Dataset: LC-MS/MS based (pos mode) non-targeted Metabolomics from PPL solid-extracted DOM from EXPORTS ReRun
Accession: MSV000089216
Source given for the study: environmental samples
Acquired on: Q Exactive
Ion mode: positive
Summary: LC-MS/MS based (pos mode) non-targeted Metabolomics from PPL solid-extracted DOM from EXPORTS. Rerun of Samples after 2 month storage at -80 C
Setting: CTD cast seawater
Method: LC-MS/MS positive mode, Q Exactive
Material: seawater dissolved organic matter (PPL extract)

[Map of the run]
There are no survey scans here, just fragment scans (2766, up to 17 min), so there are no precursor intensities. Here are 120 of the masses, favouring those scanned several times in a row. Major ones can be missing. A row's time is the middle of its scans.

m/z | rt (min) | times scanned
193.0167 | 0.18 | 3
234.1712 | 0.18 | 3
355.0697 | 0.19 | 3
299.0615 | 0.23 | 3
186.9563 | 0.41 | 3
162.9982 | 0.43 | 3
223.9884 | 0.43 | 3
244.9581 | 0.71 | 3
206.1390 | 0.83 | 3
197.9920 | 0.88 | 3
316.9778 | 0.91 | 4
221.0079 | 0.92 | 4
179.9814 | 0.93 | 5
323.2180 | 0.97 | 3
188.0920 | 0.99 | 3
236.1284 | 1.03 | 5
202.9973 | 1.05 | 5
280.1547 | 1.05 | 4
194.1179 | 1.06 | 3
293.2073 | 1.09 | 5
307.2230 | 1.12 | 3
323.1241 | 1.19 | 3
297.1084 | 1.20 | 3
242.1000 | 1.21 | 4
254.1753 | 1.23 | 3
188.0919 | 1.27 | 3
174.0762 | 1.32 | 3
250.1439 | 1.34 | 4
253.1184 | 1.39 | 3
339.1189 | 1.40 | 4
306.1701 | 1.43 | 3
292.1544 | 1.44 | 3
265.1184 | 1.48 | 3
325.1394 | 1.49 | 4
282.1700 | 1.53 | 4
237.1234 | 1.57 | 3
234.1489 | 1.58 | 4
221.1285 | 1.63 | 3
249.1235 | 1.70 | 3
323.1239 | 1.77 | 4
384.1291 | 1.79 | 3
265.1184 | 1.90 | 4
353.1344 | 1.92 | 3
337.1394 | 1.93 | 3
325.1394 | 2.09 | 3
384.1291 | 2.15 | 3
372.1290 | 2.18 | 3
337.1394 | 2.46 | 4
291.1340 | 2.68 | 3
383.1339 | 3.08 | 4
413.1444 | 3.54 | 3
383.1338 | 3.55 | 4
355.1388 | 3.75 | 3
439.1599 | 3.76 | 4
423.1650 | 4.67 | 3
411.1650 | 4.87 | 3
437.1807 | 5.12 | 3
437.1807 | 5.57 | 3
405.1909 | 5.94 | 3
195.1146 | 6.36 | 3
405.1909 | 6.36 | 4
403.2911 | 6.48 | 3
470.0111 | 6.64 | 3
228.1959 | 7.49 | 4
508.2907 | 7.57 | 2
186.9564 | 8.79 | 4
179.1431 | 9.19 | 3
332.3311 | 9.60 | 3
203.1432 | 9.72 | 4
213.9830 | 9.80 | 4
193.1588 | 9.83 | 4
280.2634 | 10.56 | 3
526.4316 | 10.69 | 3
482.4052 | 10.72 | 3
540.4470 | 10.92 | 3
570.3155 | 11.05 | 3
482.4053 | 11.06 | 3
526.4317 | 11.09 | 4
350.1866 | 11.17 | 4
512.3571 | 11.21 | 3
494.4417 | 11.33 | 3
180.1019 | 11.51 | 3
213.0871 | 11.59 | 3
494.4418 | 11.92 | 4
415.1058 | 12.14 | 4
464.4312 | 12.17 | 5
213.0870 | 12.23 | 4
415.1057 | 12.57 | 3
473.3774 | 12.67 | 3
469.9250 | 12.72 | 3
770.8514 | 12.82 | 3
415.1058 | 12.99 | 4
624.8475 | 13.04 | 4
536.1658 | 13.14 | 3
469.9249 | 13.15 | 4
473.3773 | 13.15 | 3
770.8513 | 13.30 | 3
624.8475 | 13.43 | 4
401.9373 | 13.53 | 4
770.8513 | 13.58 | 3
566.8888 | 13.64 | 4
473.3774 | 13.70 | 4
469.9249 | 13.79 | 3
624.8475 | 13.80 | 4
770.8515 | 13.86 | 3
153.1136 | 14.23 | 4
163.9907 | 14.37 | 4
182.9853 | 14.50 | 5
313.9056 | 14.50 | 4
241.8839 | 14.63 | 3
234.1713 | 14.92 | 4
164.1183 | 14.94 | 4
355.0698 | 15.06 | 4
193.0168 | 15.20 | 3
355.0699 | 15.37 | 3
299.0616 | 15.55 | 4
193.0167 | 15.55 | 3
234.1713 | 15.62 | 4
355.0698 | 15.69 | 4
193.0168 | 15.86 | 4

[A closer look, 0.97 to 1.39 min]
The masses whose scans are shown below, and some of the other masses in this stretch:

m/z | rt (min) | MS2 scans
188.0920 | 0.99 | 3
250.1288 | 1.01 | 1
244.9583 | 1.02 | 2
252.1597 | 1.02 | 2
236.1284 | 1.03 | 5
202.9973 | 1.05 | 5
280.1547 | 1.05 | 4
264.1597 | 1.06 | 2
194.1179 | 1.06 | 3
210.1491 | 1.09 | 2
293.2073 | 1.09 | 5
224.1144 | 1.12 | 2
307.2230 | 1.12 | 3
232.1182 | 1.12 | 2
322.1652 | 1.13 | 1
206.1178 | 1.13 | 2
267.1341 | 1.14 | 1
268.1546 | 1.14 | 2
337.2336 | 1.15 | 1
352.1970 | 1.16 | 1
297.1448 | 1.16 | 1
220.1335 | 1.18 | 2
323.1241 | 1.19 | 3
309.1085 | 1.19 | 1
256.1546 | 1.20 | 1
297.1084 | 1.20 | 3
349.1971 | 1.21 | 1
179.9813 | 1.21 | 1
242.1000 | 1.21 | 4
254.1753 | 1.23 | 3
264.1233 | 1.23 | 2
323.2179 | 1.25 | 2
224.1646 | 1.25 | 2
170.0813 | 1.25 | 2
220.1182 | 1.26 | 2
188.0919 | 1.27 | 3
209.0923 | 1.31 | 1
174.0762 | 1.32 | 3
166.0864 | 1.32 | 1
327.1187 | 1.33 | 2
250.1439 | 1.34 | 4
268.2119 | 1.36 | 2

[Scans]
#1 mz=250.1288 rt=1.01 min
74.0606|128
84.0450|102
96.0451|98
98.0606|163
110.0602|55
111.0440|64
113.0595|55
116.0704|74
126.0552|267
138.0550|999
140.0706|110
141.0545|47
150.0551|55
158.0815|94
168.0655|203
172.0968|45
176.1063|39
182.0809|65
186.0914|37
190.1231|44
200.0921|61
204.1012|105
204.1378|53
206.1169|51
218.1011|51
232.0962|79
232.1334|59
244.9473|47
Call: Ion C10H20NO6+, likely [M+H]+ of C10H19NO6; structure open. (p = 0.94). Likely class: Organooxygen compounds.
Annotated peaks:
  m/z 200.0921 C9H14NO4+
  m/z 182.0809 C9H12NO3+
  m/z 172.0968 C8H14NO3+ (loss of C2H6O3)
  m/z 168.0655 C8H10NO3+
  m/z 158.0815 C7H12NO3+ (loss of C3H8O3)
  m/z 150.0551 C8H8NO2+
  m/z 141.0545 C7H9O3+
  m/z 140.0706 C7H10NO2+
  m/z 138.0550 C7H8NO2+
  m/z 126.0552 C6H8NO2+
  m/z 116.0704 C5H10NO2+ (loss of C5H10O4)
  m/z 113.0595 C6H9O2+ (loss of C4H11NO4)
  m/z 111.0440 C6H7O2+
  m/z 110.0602 C6H8NO+
  m/z 98.0606 C5H8NO+ (loss of C5H12O5)
  m/z 96.0451 C5H6NO+
  m/z 84.0450 C4H6NO+ (loss of C6H14O5)
  m/z 74.0606 C3H8NO+ (loss of C7H12O5)

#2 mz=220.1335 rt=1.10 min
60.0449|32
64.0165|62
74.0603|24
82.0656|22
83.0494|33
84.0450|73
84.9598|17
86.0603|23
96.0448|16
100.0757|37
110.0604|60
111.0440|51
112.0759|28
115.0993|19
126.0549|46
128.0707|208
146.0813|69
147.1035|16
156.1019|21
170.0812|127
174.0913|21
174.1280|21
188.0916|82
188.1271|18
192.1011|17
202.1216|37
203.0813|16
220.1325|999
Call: Ion formula C13H18NO2+; adduct and structure open. (p = 0.92).
Annotated peaks:
  m/z 220.1325 C13H18NO2+ precursor
  m/z 174.1280 C12H16N+ (loss of CH2O2)
  m/z 174.0913 C11H12NO+ (loss of C2H6O)
  m/z 156.1019 C8H14NO2+ (loss of C5H4)
  m/z 128.0707 C6H10NO2+ (loss of C7H8)
  m/z 126.0549 C6H8NO2+ (loss of C7H10)
  m/z 112.0759 C6H10NO+ (loss of C7H8O)
  m/z 111.0440 C6H7O2+ (loss of C7H11N)
  m/z 110.0604 C6H8NO+ (loss of C7H10O)
  m/z 100.0757 C5H10NO+ (loss of C8H8O)
  m/z 96.0448 C5H6NO+ (loss of C8H12O)
  m/z 86.0603 C4H8NO+ (loss of C9H10O)
  m/z 84.0450 C4H6NO+ (loss of C9H12O)
  m/z 83.0494 C5H7O+ (loss of C8H11NO)
  m/z 82.0656 C5H8N+ (loss of C8H10O2)
  m/z 74.0603 C3H8NO+ (loss of C10H10O)
  m/z 60.0449 C2H6NO+ (loss of C11H12O)

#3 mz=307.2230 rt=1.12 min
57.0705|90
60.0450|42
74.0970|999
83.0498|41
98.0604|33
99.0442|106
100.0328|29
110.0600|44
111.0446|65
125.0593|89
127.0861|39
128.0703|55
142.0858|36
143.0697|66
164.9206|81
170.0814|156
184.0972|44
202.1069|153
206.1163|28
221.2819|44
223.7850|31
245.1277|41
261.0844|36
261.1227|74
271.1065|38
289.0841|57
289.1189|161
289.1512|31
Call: Tentative formulas, best first: C14H31N2O5+ 0.09. Small ions: 99.0442 C5H7O2+, 74.0970 C4H12N+, 57.0705 C4H9+.

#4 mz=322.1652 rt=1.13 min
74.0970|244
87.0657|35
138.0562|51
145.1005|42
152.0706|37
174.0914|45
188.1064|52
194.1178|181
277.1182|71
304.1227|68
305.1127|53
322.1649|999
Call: Ion formula probably C17H24NO5+. (p = 0.51).
Annotated peaks:
  m/z 322.1649 C17H24NO5+ precursor
  m/z 194.1178 C11H16NO2+ (loss of C6H8O3)
  m/z 174.0914 C11H12NO+ (loss of C6H12O4)
  m/z 152.0706 C8H10NO2+ (loss of C9H14O3)
  m/z 138.0562 C7H8NO2+ (loss of C10H16O3)
  m/z 74.0970 C4H12N+

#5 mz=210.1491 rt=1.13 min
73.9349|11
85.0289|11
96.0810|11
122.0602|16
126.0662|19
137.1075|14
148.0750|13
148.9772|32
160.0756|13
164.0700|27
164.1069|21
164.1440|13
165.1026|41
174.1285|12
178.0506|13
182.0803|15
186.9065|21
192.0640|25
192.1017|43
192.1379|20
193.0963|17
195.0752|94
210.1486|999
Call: Ion formula C12H20NO2+; adduct and structure open. This scan alone may not settle the call.

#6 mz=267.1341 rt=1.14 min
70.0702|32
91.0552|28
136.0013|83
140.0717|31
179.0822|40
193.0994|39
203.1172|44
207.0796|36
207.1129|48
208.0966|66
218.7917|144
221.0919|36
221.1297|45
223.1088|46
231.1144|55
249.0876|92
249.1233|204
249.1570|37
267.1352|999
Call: Ion C13H19N2O4+, likely [M+H]+ of C13H18N2O4; structure open. (p = 0.72).
Annotated peaks:
  m/z 267.1352 C13H19N2O4+ precursor
  m/z 249.1233 C13H17N2O3+ (loss of H2O)
  m/z 231.1144 C13H15N2O2+ (loss of 2 H2O)
  m/z 223.1088 C11H15N2O3+ (loss of C2H4O)
  m/z 221.1297 C12H17N2O2+ (loss of CH2O2)
  m/z 221.0919 C11H13N2O3+ (loss of C2H6O)
  m/z 208.0966 C11H14NO3+ (loss of C2H5NO)
  m/z 207.1129 C11H15N2O2+ (loss of C2H4O2)
  m/z 179.0822 C9H11N2O2+ (loss of C4H8O2)
  m/z 140.0717 C7H10NO2+ (loss of C6H9NO2)
  m/z 91.0552 C7H7+ (loss of C6H12N2O4)
Chance of each structure for C13H18N2O4 [M+H]+:
  COc1cc(OC)nc(C2CCCCC2C(=O)O)n1: 26%
  not listed: 74%

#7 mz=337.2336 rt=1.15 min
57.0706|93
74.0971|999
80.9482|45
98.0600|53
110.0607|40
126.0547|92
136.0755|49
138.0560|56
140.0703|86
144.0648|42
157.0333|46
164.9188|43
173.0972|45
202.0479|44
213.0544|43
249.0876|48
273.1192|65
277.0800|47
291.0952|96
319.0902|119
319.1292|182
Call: Small ions: 98.0600 C5H8NO+, 74.0971 C4H12N+.

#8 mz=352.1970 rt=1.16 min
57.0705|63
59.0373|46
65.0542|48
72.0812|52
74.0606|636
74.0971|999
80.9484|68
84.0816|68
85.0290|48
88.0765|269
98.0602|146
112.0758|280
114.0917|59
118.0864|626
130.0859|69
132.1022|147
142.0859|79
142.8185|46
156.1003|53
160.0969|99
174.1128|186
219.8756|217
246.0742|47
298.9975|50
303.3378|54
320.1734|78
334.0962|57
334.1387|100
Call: Ion C15H30NO8+, likely [M+H]+ of C15H29NO8; structure open. (p = 0.88). Likely class: Organooxygen compounds. This scan alone may not settle the call.
Annotated peaks:
  m/z 174.1128 C8H16NO3+ (loss of C7H14O5)
  m/z 160.0969 C7H14NO3+ (loss of C8H16O5)
  m/z 142.0859 C7H12NO2+
  m/z 132.1022 C6H14NO2+
  m/z 130.0859 C6H12NO2+
  m/z 118.0864 C5H12NO2+
  m/z 114.0917 C6H12NO+
  m/z 112.0758 C6H10NO+
  m/z 98.0602 C5H8NO+
  m/z 88.0765 C4H10NO+
  m/z 85.0290 C4H5O2+
  m/z 84.0816 C5H10N+
  m/z 74.0971 C4H12N+
  m/z 74.0606 C3H8NO+
  m/z 72.0812 C4H10N+
  m/z 57.0705 C4H9+

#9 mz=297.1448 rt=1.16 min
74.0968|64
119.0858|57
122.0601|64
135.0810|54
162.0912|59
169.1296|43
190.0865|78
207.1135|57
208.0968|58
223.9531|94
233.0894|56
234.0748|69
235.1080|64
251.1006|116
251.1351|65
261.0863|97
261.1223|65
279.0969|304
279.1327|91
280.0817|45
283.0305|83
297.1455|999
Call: Ion formula probably C14H21N2O5+. This ion alone may not settle the call.

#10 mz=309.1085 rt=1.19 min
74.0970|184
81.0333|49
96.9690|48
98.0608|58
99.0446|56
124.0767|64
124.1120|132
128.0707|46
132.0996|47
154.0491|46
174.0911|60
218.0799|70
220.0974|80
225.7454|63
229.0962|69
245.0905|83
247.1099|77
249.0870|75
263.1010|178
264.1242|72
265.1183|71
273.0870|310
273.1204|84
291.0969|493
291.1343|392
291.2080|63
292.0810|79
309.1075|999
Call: Ion C14H17N2O6+, likely [M+H]+ of C14H16N2O6; structure open.

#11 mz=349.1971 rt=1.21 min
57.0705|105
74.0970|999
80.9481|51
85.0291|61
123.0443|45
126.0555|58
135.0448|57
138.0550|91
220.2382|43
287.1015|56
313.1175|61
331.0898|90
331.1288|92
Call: Tentative formulas, best first: C15H29N2O7+ 0.68. If C15H29N2O7+: fragment formulas: 138.0550 C7H8NO2+, 135.0448 C8H7O2+, 126.0555 C6H8NO2+, 123.0443 C7H7O2+, 85.0291 C4H5O2+, 74.0970 C4H12N+, 57.0705 C4H9+.

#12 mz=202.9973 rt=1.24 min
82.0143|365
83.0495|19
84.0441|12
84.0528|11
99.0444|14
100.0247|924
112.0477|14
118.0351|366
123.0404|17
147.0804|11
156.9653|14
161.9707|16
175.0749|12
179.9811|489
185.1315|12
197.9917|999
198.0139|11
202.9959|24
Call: Probably not a sample metabolite as such: magnesium adduct ion, MgC4H7N2O4S+. (p = 0.50)

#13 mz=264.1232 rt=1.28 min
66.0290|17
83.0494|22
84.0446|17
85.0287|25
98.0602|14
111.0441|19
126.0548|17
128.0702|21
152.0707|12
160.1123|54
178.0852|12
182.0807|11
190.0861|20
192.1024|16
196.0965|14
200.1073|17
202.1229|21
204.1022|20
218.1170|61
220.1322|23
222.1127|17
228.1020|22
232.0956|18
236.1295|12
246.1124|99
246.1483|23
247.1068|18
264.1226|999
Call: Ion C14H18NO4+, likely [M+H]+ of C14H17NO4; structure open. (p = 0.74).
Annotated peaks:
  m/z 264.1226 C14H18NO4+ precursor
  m/z 246.1124 C14H16NO3+ (loss of H2O)
  m/z 236.1295 C13H18NO3+ (loss of CO)
  m/z 228.1020 C14H14NO2+ (loss of 2 H2O)
  m/z 222.1127 C12H16NO3+ (loss of C2H2O)
  m/z 204.1022 C12H14NO2+ (loss of C2H4O2)
  m/z 202.1229 C13H16NO+ (loss of CH2O3)
  m/z 200.1073 C13H14NO+ (loss of CH2O2 + H2O)
  m/z 196.0965 C10H14NO3+ (loss of C4H4O)
  m/z 192.1024 C11H14NO2+ (loss of C3H4O2)
  m/z 190.0861 C11H12NO2+ (loss of C3H6O2)
  m/z 160.1123 C11H14N+ (loss of C3H4O4)
  m/z 152.0707 C8H10NO2+ (loss of C6H8O2)
  m/z 128.0702 C6H10NO2+ (loss of C8H8O2)
  m/z 126.0548 C6H8NO2+ (loss of C8H10O2)
  m/z 111.0441 C6H7O2+ (loss of C8H11NO2)
  m/z 98.0602 C5H8NO+ (loss of C9H10O3)
  m/z 85.0287 C4H5O2+ (loss of C10H13NO2)
  m/z 84.0446 C4H6NO+ (loss of C10H12O3)
  m/z 83.0494 C5H7O+ (loss of C9H11NO3)

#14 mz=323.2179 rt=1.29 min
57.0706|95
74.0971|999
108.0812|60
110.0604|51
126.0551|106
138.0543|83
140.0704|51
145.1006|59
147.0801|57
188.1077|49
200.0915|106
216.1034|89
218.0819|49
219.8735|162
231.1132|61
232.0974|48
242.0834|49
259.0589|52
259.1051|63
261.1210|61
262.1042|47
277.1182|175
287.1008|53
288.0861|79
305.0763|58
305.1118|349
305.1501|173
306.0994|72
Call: Small ions: 110.0604 C6H8NO+, 108.0812 C7H10N+, 74.0971 C4H12N+.

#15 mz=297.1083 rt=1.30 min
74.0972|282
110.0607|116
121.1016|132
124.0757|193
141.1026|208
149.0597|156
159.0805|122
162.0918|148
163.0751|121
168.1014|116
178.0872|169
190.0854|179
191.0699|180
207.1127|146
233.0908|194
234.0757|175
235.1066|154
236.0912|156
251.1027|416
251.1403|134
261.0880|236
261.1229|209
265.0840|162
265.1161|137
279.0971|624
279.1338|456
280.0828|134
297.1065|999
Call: Ion C13H17N2O6+, likely [M+H]+ of C13H16N2O6; structure open. (p = 0.85).
Annotated peaks:
  m/z 297.1065 C13H17N2O6+ precursor
  m/z 280.0828 C13H14NO6+ (loss of NH3)
  m/z 261.0880 C13H13N2O4+ (loss of 2 H2O)
  m/z 251.1027 C12H15N2O4+ (loss of CH2O2)
  m/z 207.1127 C11H15N2O2+ (loss of C2H2O4)
  m/z 191.0699 C11H11O3+ (loss of C2H6N2O3)
  m/z 178.0872 C10H12NO2+ (loss of C3H5NO4)
  m/z 168.1014 C9H14NO2+ (loss of C4H3NO4)
  m/z 163.0751 C10H11O2+ (loss of C3H6N2O4)
  m/z 162.0918 C10H12NO+ (loss of C3H5NO5)
  m/z 159.0805 C11H11O+ (loss of C2H6N2O5)
  m/z 149.0597 C9H9O2+ (loss of C4H8N2O4)
  m/z 141.1026 C7H13N2O+ (loss of C6H4O5)
  m/z 124.0757 C7H10NO+ (loss of C6H7NO5)
  m/z 121.1016 C9H13+ (loss of C4H4N2O6)
  m/z 110.0607 C6H8NO+ (loss of C7H9NO5)
  m/z 74.0972 C4H12N+
Chance of each structure for C13H16N2O6 [M+H]+:
  O=C(O)CCCN=CC=C1C=C(C(=O)O)NC(C(=O)O)C1: 7%
  Aspartyltyrosine, NC(CC(=O)O)C(=O)NC(Cc1ccc(O)cc1)C(=O)O: 5%
  O=C(O)CCC(N=CC=C1C=C(C(=O)O)NCC1)C(=O)O: 4%
  not listed: 84%

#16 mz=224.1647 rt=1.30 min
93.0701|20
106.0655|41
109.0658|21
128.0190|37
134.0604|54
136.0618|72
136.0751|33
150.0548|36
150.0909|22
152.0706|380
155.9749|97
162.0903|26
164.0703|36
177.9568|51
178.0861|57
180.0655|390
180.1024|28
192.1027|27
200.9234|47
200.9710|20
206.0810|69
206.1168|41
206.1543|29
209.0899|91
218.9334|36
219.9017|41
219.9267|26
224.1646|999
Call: Ion formula probably C13H22NO2+.

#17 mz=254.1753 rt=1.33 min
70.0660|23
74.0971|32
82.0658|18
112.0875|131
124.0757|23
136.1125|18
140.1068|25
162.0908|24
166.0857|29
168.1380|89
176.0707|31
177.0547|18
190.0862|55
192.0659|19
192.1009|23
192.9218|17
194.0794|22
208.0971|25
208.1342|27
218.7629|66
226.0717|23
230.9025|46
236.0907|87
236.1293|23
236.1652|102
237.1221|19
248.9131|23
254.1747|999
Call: Ion C14H24NO3+, likely [M+H]+ of C14H23NO3; structure open.

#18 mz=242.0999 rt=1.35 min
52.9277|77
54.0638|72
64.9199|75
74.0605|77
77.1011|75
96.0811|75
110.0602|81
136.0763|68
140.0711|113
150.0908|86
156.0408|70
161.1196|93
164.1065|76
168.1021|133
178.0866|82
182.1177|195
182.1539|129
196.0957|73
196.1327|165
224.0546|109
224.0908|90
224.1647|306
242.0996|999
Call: Ion formula C9H17NNaO5+; adduct and structure open. This ion alone may not settle the call.

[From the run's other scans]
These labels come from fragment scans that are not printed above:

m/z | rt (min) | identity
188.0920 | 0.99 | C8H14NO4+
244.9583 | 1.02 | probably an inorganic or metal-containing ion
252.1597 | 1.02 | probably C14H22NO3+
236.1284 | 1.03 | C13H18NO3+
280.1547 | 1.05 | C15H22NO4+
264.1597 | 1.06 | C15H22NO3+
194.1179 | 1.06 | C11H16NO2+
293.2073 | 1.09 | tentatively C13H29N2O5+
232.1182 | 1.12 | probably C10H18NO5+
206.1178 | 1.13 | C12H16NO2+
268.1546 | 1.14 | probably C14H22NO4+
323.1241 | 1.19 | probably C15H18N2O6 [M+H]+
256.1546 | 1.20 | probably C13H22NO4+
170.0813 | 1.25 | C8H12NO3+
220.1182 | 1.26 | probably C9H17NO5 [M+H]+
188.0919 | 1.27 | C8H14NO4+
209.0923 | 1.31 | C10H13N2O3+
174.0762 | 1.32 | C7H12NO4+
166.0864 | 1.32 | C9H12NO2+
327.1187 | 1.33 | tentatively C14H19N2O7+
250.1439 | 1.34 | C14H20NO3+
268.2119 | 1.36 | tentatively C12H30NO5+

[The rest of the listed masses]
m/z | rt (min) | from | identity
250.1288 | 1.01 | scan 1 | probably C10H19NO6 [M+H]+
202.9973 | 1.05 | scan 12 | probably a magnesium adduct ion
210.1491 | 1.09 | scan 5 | probably C12H20NO2+
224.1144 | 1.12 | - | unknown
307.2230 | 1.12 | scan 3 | unknown
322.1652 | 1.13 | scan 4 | tentatively C17H24NO5+
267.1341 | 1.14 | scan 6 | probably C13H18N2O4 [M+H]+
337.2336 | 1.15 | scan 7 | unknown
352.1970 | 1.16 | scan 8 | probably C15H29NO8 [M+H]+
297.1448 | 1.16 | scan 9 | tentatively C14H21N2O5+
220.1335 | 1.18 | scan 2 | C13H18NO2+
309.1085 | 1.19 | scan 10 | probably C14H16N2O6 [M+H]+
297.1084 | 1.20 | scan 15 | probably C13H16N2O6 [M+H]+
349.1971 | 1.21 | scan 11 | unknown
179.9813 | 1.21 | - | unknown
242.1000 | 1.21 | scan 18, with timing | probably [M+Na]+ of the molecule that gives 220.1182 (C9H17NO5)
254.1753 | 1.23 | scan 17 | probably C14H23NO3 [M+H]+
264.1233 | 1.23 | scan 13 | probably C14H17NO4 [M+H]+
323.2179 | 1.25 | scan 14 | unknown
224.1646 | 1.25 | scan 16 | tentatively C13H22NO2+

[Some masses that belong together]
- At 1.26 min, 2 masses probably come from one molecule, C9H17NO5: 220.1182 [M+H]+ and 242.1000 [M+Na]+.